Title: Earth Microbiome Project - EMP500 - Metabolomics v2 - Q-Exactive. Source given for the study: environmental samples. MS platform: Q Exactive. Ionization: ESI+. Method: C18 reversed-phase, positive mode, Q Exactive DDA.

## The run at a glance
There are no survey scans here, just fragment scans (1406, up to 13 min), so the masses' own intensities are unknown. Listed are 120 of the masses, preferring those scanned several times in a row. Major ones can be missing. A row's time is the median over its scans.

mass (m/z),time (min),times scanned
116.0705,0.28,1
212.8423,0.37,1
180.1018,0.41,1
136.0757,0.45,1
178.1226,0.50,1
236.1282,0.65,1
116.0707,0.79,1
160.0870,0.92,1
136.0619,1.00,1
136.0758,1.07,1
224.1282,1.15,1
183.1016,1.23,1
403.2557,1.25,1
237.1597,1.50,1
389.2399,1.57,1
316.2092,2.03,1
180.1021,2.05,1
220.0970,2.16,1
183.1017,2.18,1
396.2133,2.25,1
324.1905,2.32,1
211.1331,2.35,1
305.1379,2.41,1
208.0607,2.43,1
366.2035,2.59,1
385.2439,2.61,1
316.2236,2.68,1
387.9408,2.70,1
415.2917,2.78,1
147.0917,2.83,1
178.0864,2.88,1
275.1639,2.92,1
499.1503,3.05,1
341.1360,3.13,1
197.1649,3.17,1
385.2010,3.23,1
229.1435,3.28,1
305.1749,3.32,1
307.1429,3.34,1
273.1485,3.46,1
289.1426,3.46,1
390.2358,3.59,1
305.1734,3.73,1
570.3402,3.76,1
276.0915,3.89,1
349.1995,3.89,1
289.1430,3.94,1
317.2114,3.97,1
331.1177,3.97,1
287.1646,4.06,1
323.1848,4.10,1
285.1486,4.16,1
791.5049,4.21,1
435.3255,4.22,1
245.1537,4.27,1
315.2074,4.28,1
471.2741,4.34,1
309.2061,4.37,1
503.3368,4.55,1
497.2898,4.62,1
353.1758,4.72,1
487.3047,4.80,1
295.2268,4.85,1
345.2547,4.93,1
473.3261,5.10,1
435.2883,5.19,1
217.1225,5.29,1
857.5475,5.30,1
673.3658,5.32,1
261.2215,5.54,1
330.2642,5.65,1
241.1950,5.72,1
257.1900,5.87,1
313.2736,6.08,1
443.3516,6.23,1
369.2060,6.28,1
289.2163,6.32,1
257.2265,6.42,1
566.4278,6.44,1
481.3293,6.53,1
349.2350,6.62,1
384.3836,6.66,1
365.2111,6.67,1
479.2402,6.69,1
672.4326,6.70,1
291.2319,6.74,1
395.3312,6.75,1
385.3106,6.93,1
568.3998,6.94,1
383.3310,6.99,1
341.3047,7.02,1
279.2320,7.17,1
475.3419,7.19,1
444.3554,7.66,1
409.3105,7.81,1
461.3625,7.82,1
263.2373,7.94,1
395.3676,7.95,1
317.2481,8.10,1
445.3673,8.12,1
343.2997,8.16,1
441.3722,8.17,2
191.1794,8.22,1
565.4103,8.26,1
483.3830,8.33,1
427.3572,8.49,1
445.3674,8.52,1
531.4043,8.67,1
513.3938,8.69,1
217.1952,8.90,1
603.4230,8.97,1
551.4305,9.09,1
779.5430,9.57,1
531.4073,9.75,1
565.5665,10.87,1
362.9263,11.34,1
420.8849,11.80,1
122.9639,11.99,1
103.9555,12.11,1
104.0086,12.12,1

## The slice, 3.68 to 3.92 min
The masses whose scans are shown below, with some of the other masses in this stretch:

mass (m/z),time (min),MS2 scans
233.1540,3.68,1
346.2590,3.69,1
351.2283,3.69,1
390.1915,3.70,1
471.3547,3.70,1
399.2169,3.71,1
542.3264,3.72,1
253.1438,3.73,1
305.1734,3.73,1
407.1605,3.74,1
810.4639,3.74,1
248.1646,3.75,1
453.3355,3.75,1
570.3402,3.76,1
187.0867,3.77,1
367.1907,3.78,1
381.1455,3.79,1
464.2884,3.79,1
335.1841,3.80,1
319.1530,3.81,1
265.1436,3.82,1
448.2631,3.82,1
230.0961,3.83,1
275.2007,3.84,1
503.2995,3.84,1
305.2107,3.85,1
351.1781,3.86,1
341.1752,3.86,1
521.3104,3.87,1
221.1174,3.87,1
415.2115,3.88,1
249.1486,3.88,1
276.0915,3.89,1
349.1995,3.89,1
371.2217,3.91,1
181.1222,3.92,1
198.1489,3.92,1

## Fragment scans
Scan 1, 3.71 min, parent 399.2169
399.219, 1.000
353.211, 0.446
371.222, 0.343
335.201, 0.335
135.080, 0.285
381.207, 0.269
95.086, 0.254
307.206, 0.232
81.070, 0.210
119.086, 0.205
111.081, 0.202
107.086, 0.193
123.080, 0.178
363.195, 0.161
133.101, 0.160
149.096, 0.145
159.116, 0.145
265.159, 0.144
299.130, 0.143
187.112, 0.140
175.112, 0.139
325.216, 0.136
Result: Composition C24H31O5+; not identified further. Confidence 0.99.
Fragment ions:
  81.070 C6H9+
  95.086 C7H11+
  107.086 C8H11+
  111.081 C7H11O+
  119.086 C9H11+
  123.080 C8H11O+
  135.080 C9H11O+
  149.096 C10H13O+
  175.112 C12H15O+
  187.112 C13H15O+
  265.159 C19H21O+ (loss of C5H10O4)
  307.206 C22H27O+ (loss of C2H4O4)
  325.216 C22H29O2+ (loss of C2H2O3)
  335.201 C23H27O2+ (loss of CH2O2 + H2O)
  353.211 C23H29O3+ (loss of CH2O2)
  363.195 C24H27O3+ (loss of 2 H2O)
  371.222 C23H31O4+ (loss of CO)
  381.207 C24H29O4+ (loss of H2O)
  399.219 precursor

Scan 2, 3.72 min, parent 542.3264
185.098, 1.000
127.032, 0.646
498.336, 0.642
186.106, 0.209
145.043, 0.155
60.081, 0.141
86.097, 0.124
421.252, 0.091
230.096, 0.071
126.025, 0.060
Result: Neutral losses: CO2 to 498.336. Fragments with one fitting formula: 86.097 C5H12N+, 60.081 C3H10N+. No formula scored well. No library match.

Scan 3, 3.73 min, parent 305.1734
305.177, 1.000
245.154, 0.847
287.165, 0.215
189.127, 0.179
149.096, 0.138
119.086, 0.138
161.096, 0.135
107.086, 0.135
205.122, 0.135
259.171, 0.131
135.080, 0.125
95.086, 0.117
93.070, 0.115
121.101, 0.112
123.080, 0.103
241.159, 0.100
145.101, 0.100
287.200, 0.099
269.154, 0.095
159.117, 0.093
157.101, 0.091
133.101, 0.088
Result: Neutral losses: CH2O2 + H2O to 241.159. Fragments with one fitting formula: 157.101 C12H13+, 149.096 C10H13O+, 135.080 C9H11O+, 123.080 C8H11O+, 119.086 C9H11+, 107.086 C8H11+, 95.086 C7H11+, 93.070 C7H9+. No formula scored well. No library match.

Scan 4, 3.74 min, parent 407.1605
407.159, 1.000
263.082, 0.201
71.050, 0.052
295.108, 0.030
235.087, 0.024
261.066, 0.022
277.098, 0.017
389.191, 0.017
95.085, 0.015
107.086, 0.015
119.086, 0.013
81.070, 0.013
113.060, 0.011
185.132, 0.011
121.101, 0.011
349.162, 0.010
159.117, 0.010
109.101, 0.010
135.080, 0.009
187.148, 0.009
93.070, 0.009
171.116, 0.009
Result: Best ion formula, uncertain: C23H23N2O5+. Confidence 0.53.
Fragment ions:
  71.050 C4H7O+
  81.070 C6H9+
  93.070 C7H9+
  95.085 C7H11+
  107.086 C8H11+
  109.101 C8H13+
  113.060 C6H9O2+
  119.086 C9H11+
  135.080 C9H11O+
  171.116 C13H15+
  185.132 C14H17+
  235.087 C15H11N2O+ (loss of C8H12O4)
  261.066 C16H9N2O2+ (loss of C7H14O3)
  263.082 C16H11N2O2+ (loss of C7H12O3)
  277.098 C17H13N2O2+ (loss of C6H10O3)
  295.108 C17H15N2O3+ (loss of C6H8O2)
  407.159 precursor
Possible structures for C23H22N2O5 [M+H]+ (probability):
  15% C#CCOC(=O)CC1C(C(=O)OCC)=C(N)Oc2ccc(-c3ccc(N)cc3)cc21
  4% C#CCOC(=O)CC1C(C(=O)OCC)=C(N)Oc2ccc(-c3cccc(N)c3)cc21
  4% C#Cc1ccccc1-c1ncnc2cc(OCCOC(C)=O)c(OCCOC)cc12
  77% none of these

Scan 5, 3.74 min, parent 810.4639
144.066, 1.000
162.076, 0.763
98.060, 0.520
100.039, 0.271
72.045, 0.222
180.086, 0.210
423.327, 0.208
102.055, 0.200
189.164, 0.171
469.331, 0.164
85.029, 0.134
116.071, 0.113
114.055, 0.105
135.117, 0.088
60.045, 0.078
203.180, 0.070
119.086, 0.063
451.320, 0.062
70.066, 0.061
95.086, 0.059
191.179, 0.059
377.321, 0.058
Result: Best ion formula, uncertain: C42H68NO14+. Confidence 0.88.
Fragment ions:
  85.029 C4H5O2+
  95.086 C7H11+
  119.086 C9H11+
  162.076 C6H12NO4+
  180.086 C6H14NO5+
  189.164 C14H21+
  191.179 C14H23+
  203.180 C15H23+
  377.321 C28H41+
  423.327 C29H43O2+
  451.320 C30H43O3+
  469.331 C30H45O4+

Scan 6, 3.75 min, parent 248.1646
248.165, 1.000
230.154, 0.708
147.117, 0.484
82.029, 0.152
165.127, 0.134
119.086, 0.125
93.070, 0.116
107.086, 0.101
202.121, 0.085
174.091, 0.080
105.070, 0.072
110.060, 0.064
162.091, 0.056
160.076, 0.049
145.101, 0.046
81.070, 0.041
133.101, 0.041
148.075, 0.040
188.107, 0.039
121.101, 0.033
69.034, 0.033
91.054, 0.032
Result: Likely formula C15H21NO2 ([M+H]+, ion C15H22NO2+). Confidence 0.82.
Fragment ions:
  69.034 C4H5O+ (loss of C11H17NO)
  81.070 C6H9+ (loss of C9H13NO2)
  82.029 C4H4NO+ (loss of C11H18O)
  91.054 C7H7+ (loss of C8H15NO2)
  93.070 C7H9+ (loss of C8H13NO2)
  105.070 C8H9+ (loss of C7H13NO2)
  107.086 C8H11+ (loss of C7H11NO2)
  110.060 C6H8NO+ (loss of C9H14O)
  119.086 C9H11+ (loss of C6H11NO2)
  148.075 C9H10NO+ (loss of C6H12O)
  160.076 C10H10NO+ (loss of C5H12O)
  162.091 C10H12NO+ (loss of C5H10O)
  165.127 C11H17O+ (loss of C4H5NO)
  174.091 C11H12NO+ (loss of C4H10O)
  188.107 C12H14NO+ (loss of C3H8O)
  230.154 C15H20NO+ (loss of H2O)
  248.165 precursor

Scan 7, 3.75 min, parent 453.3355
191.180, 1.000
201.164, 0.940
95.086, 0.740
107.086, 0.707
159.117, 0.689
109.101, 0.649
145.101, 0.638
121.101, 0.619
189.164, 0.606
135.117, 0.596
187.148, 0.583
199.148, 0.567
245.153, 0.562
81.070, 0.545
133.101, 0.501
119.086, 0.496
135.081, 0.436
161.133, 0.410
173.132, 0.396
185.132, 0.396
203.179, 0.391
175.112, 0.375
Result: Fragments with one fitting formula: 135.081 C9H11O+, 119.086 C9H11+, 109.101 C8H13+, 107.086 C8H11+, 95.086 C7H11+, 81.070 C6H9+. No formula scored well. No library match.

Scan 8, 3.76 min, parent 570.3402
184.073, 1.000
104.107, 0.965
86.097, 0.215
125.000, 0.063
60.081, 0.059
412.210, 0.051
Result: Tentatively the lipid LPC 18:1;O3 (C26H52NO10P, [M+H]+). Confidence 0.95.
Fragment ions:
  60.081 C3H10N+
  86.097 C5H12N+
  104.107 C5H14NO+
  125.000 C2H6O4P+
  184.073 C5H15NO4P+
  412.210 C17H35NO8P+ (loss of C9H18O2)

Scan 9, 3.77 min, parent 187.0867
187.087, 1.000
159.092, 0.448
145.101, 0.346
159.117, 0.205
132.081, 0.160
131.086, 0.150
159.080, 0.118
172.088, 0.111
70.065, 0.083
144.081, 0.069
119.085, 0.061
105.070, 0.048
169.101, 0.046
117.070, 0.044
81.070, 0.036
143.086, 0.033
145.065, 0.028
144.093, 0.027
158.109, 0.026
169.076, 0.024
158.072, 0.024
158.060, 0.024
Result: Likely formula C11H10N2O ([M+H]+, ion C11H11N2O+). Confidence 0.83.
Fragment ions:
  105.070 C8H9+ (loss of C3H2N2O)
  117.070 C9H9+ (loss of C2H2N2O)
  119.085 C9H11+ (loss of C2N2O)
  131.086 C10H11+ (loss of CN2O)
  132.081 C9H10N+ (loss of C2HNO)
  144.081 C10H10N+ (loss of HNCO)
  145.065 C10H9O+ (loss of CH2N2)
  158.060 C10H8NO+ (loss of CH3N)
  159.092 C10H11N2+ (loss of CO)
  169.076 C11H9N2+ (loss of H2O)
  187.087 precursor

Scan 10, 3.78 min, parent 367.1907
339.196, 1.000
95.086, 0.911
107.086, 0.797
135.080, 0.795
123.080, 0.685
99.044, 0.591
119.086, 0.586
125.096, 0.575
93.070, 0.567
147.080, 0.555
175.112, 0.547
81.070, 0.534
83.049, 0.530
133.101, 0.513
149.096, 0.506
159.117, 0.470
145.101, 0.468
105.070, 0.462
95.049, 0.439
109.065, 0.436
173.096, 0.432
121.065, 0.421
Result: Best ion formula, uncertain: C23H27O4+. Confidence 0.69.
Fragment ions:
  81.070 C6H9+
  83.049 C5H7O+
  93.070 C7H9+
  95.049 C6H7O+
  95.086 C7H11+
  99.044 C5H7O2+
  105.070 C8H9+
  107.086 C8H11+
  109.065 C7H9O+
  119.086 C9H11+
  121.065 C8H9O+
  123.080 C8H11O+
  125.096 C8H13O+
  135.080 C9H11O+
  147.080 C10H11O+
  149.096 C10H13O+
  173.096 C12H13O+ (loss of C11H14O3)
  175.112 C12H15O+ (loss of C11H12O3)
  339.196 C22H27O3+ (loss of CO)

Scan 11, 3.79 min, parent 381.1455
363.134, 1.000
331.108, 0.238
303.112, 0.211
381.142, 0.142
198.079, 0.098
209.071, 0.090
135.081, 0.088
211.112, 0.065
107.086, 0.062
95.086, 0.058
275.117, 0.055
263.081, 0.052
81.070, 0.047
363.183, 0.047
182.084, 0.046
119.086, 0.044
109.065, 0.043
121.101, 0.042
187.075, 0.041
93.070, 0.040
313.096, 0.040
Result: Neutral losses: H2O to 363.134. Fragments with one fitting formula: 135.081 C9H11O+, 107.086 C8H11+, 95.086 C7H11+. Tentative formulas, best first: C21H21N2O5+, score 0.50. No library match.

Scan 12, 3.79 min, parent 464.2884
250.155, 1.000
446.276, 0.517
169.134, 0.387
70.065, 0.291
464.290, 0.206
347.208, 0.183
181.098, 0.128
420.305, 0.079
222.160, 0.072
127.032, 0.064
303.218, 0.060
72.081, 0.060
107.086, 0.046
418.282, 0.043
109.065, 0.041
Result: Fragments with one fitting formula: 169.134 C9H17N2O+, 72.081 C4H10N+, 70.065 C4H8N+. Often a marker: 70.065 (proline immonium); isomers are possible. Tentative formulas, best first: C23H38N5O5+, score 0.15. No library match.

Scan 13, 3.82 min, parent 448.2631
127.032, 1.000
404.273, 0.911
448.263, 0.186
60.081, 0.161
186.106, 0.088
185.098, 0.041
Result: Neutral losses: CO2 to 404.273. Tentative formulas, best first: C24H38N3O3S+, score 0.68. If right, neutral C24H37N3O3S, [M+H]+. If C24H38N3O3S+: peaks explained: 404.273 C23H38N3OS+, 186.106 C8H16N3S+, 127.032 C5H7N2S+, 60.081 C3H10N+. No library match.

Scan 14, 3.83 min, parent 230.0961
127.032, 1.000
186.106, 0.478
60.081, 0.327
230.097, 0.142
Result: Neutral formula C9H15N3O2S ([M+H]+); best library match Ergothioneine, SMILES C[N+](C)(C)C(Cc1c[nH]c(=S)[nH]1)C(=O)[O-]. Isomers are not excluded.
Fragment ions:
  60.081 C3H10N+ protonated trimethylamine
  127.032 C5H7N2S+ (loss of C4H9NO2)
  186.106 C8H16N3S+ (loss of CO2)
  230.097 precursor

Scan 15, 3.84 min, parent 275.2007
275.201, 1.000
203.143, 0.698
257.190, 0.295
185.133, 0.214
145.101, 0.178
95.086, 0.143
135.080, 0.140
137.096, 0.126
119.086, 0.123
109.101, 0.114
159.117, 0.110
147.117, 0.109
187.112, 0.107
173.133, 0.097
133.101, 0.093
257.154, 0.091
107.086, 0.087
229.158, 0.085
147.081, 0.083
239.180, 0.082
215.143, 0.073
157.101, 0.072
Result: Composition C18H27O2+; not identified further. Confidence 1.00.
Fragment ions:
  95.086 C7H11+ (loss of C11H16O2)
  107.086 C8H11+ (loss of C10H16O2)
  109.101 C8H13+ (loss of C10H14O2)
  119.086 C9H11+ (loss of C9H16O2)
  135.080 C9H11O+ (loss of C9H16O)
  137.096 C9H13O+ (loss of C9H14O)
  147.081 C10H11O+ (loss of C8H16O)
  157.101 C12H13+ (loss of C6H14O2)
  185.133 C14H17+ (loss of C4H10O2)
  187.112 C13H15O+ (loss of C5H12O)
  203.143 C14H19O+ (loss of C4H8O)
  215.143 C15H19O+ (loss of C3H8O)
  229.158 C16H21O+ (loss of C2H6O)
  239.180 C18H23+ (loss of 2 H2O)
  257.190 C18H25O+ (loss of H2O)
  275.201 precursor

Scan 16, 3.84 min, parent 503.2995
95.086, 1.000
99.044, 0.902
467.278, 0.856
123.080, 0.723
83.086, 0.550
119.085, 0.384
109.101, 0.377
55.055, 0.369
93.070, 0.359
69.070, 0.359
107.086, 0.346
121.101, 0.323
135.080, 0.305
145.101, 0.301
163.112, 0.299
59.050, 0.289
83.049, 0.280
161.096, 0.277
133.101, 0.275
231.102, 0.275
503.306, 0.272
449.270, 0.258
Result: Composition C29H43O7+; not identified further. Confidence 0.98.
Fragment ions:
  55.055 C4H7+
  59.050 C3H7O+
  69.070 C5H9+
  83.049 C5H7O+
  83.086 C6H11+
  93.070 C7H9+
  95.086 C7H11+
  99.044 C5H7O2+
  107.086 C8H11+
  109.101 C8H13+
  119.085 C9H11+
  123.080 C8H11O+
  135.080 C9H11O+
  161.096 C11H13O+
  163.112 C11H15O+
  231.102 C14H15O3+
  467.278 C29H39O5+ (loss of 2 H2O)
  503.306 precursor

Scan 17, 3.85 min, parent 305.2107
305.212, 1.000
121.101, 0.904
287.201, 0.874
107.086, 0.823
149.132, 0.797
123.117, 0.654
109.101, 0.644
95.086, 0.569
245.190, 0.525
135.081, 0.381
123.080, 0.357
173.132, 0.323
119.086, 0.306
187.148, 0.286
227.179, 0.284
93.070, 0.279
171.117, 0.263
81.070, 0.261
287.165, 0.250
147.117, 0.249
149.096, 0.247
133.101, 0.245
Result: Composition C19H29O3+; not identified further. Confidence 0.99.
Fragment ions:
  81.070 C6H9+
  93.070 C7H9+
  95.086 C7H11+
  107.086 C8H11+ (loss of C11H18O3)
  109.101 C8H13+ (loss of C11H16O3)
  119.086 C9H11+ (loss of C10H18O3)
  123.080 C8H11O+ (loss of C11H18O2)
  135.081 C9H11O+ (loss of C10H18O2)
  149.096 C10H13O+ (loss of C9H16O2)
  149.132 C11H17+ (loss of C8H12O3)
  171.117 C13H15+ (loss of C6H14O3)
  187.148 C14H19+ (loss of C5H10O3)
  227.179 C17H23+ (loss of C2H6O3)
  245.190 C17H25O+ (loss of C2H4O2)
  287.201 C19H27O2+ (loss of H2O)
  305.212 precursor

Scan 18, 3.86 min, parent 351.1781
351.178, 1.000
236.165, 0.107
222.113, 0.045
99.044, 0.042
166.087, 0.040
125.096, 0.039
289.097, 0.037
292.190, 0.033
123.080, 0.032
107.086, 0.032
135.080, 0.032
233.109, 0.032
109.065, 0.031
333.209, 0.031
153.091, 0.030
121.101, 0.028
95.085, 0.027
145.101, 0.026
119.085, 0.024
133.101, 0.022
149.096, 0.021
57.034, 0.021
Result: Best ion formula, uncertain: C17H28NaO6+. This ion alone may not settle the call. Confidence 0.58.
Fragment ions:
  57.034 C3H5O+
  95.085 C7H11+
  99.044 C5H7O2+
  107.086 C8H11+
  109.065 C7H9O+
  119.085 C9H11+
  123.080 C8H11O+
  125.096 C8H13O+
  135.080 C9H11O+
  149.096 C10H13O+
  153.091 C9H13O2+ (loss of C8H15NaO4)
  351.178 precursor

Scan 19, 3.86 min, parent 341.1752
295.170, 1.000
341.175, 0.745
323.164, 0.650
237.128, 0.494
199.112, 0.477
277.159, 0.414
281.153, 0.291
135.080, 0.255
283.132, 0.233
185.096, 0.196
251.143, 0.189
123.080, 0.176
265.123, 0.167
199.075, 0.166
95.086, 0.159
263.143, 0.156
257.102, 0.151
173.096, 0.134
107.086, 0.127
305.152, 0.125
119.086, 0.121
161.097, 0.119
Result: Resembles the [M+H-H2O]+ spectrum of artemisinin (CC1CCC2C(C)C(=O)OC3OC4(C)CCC1C32OO4, m/z 265.1434); the precursor differs by +C6H4. Ion formula C21H25O4+. The link is tentative.
Fragment ions:
  95.086 C7H11+
  107.086 C8H11+
  119.086 C9H11+
  123.080 C8H11O+
  135.080 C9H11O+
  161.097 C11H13O+ (loss of C10H12O3)
  173.096 C12H13O+ (loss of C9H12O3)
  185.096 C13H13O+ (loss of C8H12O3)
  199.112 C14H15O+ (loss of C7H10O3)
  237.128 C17H17O+ (loss of C4H8O3)
  263.143 C19H19O+ (loss of C2H6O3)
  265.123 C18H17O2+ (loss of C3H8O2)
  277.159 C20H21O+ (loss of CH2O2 + H2O)
  281.153 C19H21O2+ (loss of C2H4O2)
  283.132 C18H19O3+ (loss of C3H6O)
  295.170 C20H23O2+ (loss of CH2O2)
  323.164 C21H23O3+ (loss of H2O)
  341.175 precursor

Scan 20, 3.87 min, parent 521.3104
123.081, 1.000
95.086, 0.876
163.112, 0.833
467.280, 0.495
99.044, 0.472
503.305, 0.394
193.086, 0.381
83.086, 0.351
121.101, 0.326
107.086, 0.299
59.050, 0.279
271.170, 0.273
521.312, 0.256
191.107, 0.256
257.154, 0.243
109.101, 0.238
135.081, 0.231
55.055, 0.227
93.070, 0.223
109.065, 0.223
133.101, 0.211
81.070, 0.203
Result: Fragments with one fitting formula: 163.112 C11H15O+, 135.081 C9H11O+, 123.081 C8H11O+, 109.101 C8H13+, 109.065 C7H9O+, 107.086 C8H11+, 99.044 C5H7O2+, 95.086 C7H11+, 93.070 C7H9+, 83.086 C6H11+, 81.070 C6H9+, 59.050 C3H7O+, 55.055 C4H7+. No formula scored well. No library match.

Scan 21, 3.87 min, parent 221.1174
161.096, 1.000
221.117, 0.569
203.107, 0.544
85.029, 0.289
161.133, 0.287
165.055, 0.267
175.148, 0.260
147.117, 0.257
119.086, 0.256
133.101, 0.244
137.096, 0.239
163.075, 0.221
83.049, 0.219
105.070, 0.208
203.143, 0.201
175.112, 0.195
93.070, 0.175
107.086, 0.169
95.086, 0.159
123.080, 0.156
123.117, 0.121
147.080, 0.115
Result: Level 3: related to the [M+H]+ ion of Eremofortin B, CC(C)=C1CC2(C)C(=CC1=O)C1OC1C(O)C2C, with -C2H4 (-28.0313 Da). Formula C13H16O3, [M+H]+. The formula is firmer than the structure.
Fragment ions:
  93.070 C7H9+ (loss of C6H8O3)
  95.086 C7H11+ (loss of C6H6O3)
  105.070 C8H9+ (loss of C5H8O3)
  107.086 C8H11+ (loss of C5H6O3)
  119.086 C9H11+ (loss of C4H6O3)
  123.080 C8H11O+ (loss of C5H6O2)
  137.096 C9H13O+ (loss of C4H4O2)
  147.080 C10H11O+ (loss of C3H6O2)
  161.096 C11H13O+ (loss of C2H4O2)
  163.075 C10H11O2+ (loss of C3H6O)
  165.055 C9H9O3+ (loss of C4H8)
  175.112 C12H15O+ (loss of CH2O2)
  203.107 C13H15O2+ (loss of H2O)
  221.117 precursor

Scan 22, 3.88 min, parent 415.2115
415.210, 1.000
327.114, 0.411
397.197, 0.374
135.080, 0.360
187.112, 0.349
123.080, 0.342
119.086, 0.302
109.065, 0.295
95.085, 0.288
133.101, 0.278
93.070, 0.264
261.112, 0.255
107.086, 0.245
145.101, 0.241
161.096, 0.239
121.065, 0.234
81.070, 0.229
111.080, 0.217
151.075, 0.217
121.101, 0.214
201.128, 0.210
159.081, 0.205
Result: Best ion formula, uncertain: C24H31O6+. Confidence 0.90.
Fragment ions:
  81.070 C6H9+
  93.070 C7H9+
  95.085 C7H11+
  107.086 C8H11+
  109.065 C7H9O+
  111.080 C7H11O+
  119.086 C9H11+
  121.065 C8H9O+
  123.080 C8H11O+
  135.080 C9H11O+
  151.075 C9H11O2+
  159.081 C11H11O+
  161.096 C11H13O+
  187.112 C13H15O+
  201.128 C14H17O+
  261.112 C15H17O4+ (loss of C9H14O2)
  415.210 precursor

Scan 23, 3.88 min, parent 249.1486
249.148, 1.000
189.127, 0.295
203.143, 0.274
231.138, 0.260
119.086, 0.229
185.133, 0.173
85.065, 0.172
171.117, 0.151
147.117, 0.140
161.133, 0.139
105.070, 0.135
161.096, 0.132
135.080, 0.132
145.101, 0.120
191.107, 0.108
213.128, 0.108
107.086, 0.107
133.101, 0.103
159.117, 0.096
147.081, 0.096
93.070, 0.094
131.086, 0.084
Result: Composition C15H21O3+; not identified further. Confidence 1.00.
Fragment ions:
  85.065 C5H9O+ (loss of C10H12O2)
  93.070 C7H9+ (loss of C8H12O3)
  105.070 C8H9+ (loss of C7H12O3)
  107.086 C8H11+ (loss of C7H10O3)
  119.086 C9H11+ (loss of C6H10O3)
  131.086 C10H11+ (loss of C5H10O3)
  135.080 C9H11O+ (loss of C6H10O2)
  147.081 C10H11O+ (loss of C5H10O2)
  161.096 C11H13O+ (loss of C4H8O2)
  171.117 C13H15+ (loss of C2H6O3)
  185.133 C14H17+ (loss of CH2O2 + H2O)
  189.127 C13H17O+ (loss of C2H4O2)
  191.107 C12H15O2+ (loss of C3H6O)
  203.143 C14H19O+ (loss of CH2O2)
  213.128 C15H17O+ (loss of 2 H2O)
  231.138 C15H19O2+ (loss of H2O)
  249.148 precursor

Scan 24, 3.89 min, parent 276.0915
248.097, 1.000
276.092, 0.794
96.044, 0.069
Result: Composition C12H14N5OS+; not identified further. Confidence 0.96.
Fragment ions:
  96.044 C5H6NO+ (loss of C7H8N4S)
  248.097 C11H14N5S+ (loss of CO)
  276.092 precursor

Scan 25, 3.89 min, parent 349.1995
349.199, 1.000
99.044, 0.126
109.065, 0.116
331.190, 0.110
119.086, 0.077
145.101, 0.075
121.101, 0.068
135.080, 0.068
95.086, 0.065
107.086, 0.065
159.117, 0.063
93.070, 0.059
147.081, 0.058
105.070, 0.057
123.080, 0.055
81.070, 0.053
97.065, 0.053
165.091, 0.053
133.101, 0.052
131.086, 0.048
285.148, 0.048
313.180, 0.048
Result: Likely formula C20H28O5 ([M+H]+, ion C20H29O5+). This scan alone may not settle the call. Confidence 0.74.
Fragment ions:
  81.070 C6H9+
  93.070 C7H9+
  95.086 C7H11+
  97.065 C6H9O+
  99.044 C5H7O2+
  105.070 C8H9+
  107.086 C8H11+
  109.065 C7H9O+
  119.086 C9H11+
  123.080 C8H11O+
  131.086 C10H11+
  135.080 C9H11O+
  147.081 C10H11O+
  165.091 C10H13O2+ (loss of C10H16O3)
  285.148 C18H21O3+
  313.180 C20H25O3+ (loss of 2 H2O)
  331.190 C20H27O4+ (loss of H2O)
  349.199 precursor

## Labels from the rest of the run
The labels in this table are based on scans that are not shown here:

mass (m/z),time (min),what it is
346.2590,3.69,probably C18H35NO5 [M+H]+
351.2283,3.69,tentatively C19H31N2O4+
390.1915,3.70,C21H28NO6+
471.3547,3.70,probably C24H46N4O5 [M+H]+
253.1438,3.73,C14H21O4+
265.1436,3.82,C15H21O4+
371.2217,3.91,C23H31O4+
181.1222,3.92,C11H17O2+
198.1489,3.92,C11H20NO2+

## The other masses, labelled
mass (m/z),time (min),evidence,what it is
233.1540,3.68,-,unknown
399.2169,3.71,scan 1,C24H31O5+
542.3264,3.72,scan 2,unknown
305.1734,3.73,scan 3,unknown
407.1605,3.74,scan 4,tentatively C23H23N2O5+
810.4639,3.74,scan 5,tentatively C42H68NO14+
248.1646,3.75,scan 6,probably C15H21NO2 [M+H]+
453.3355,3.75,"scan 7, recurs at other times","unknown (perhaps background, or a peak's tail)"
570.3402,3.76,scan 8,"tentatively LPC 18:1;O3, C26H52NO10P [M+H]+"
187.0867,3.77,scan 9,probably C11H10N2O [M+H]+
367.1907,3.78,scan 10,tentatively C23H27O4+
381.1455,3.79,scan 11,unknown
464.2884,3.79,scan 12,unknown
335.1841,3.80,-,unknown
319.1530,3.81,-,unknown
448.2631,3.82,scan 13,unknown
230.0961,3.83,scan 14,"putatively Ergothioneine, C9H15N3O2S [M+H]+"
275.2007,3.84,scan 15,C18H27O2+
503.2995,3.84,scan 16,C29H43O7+
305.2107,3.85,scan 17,C19H29O3+
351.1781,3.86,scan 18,tentatively C17H28NaO6+
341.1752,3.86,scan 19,C21H25O4+
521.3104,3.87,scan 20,unknown
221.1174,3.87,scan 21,probably C13H16O3 [M+H]+
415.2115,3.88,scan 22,tentatively C24H31O6+
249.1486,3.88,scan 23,C15H21O3+
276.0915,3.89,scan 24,C12H14N5OS+
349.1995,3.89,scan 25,probably C20H28O5 [M+H]+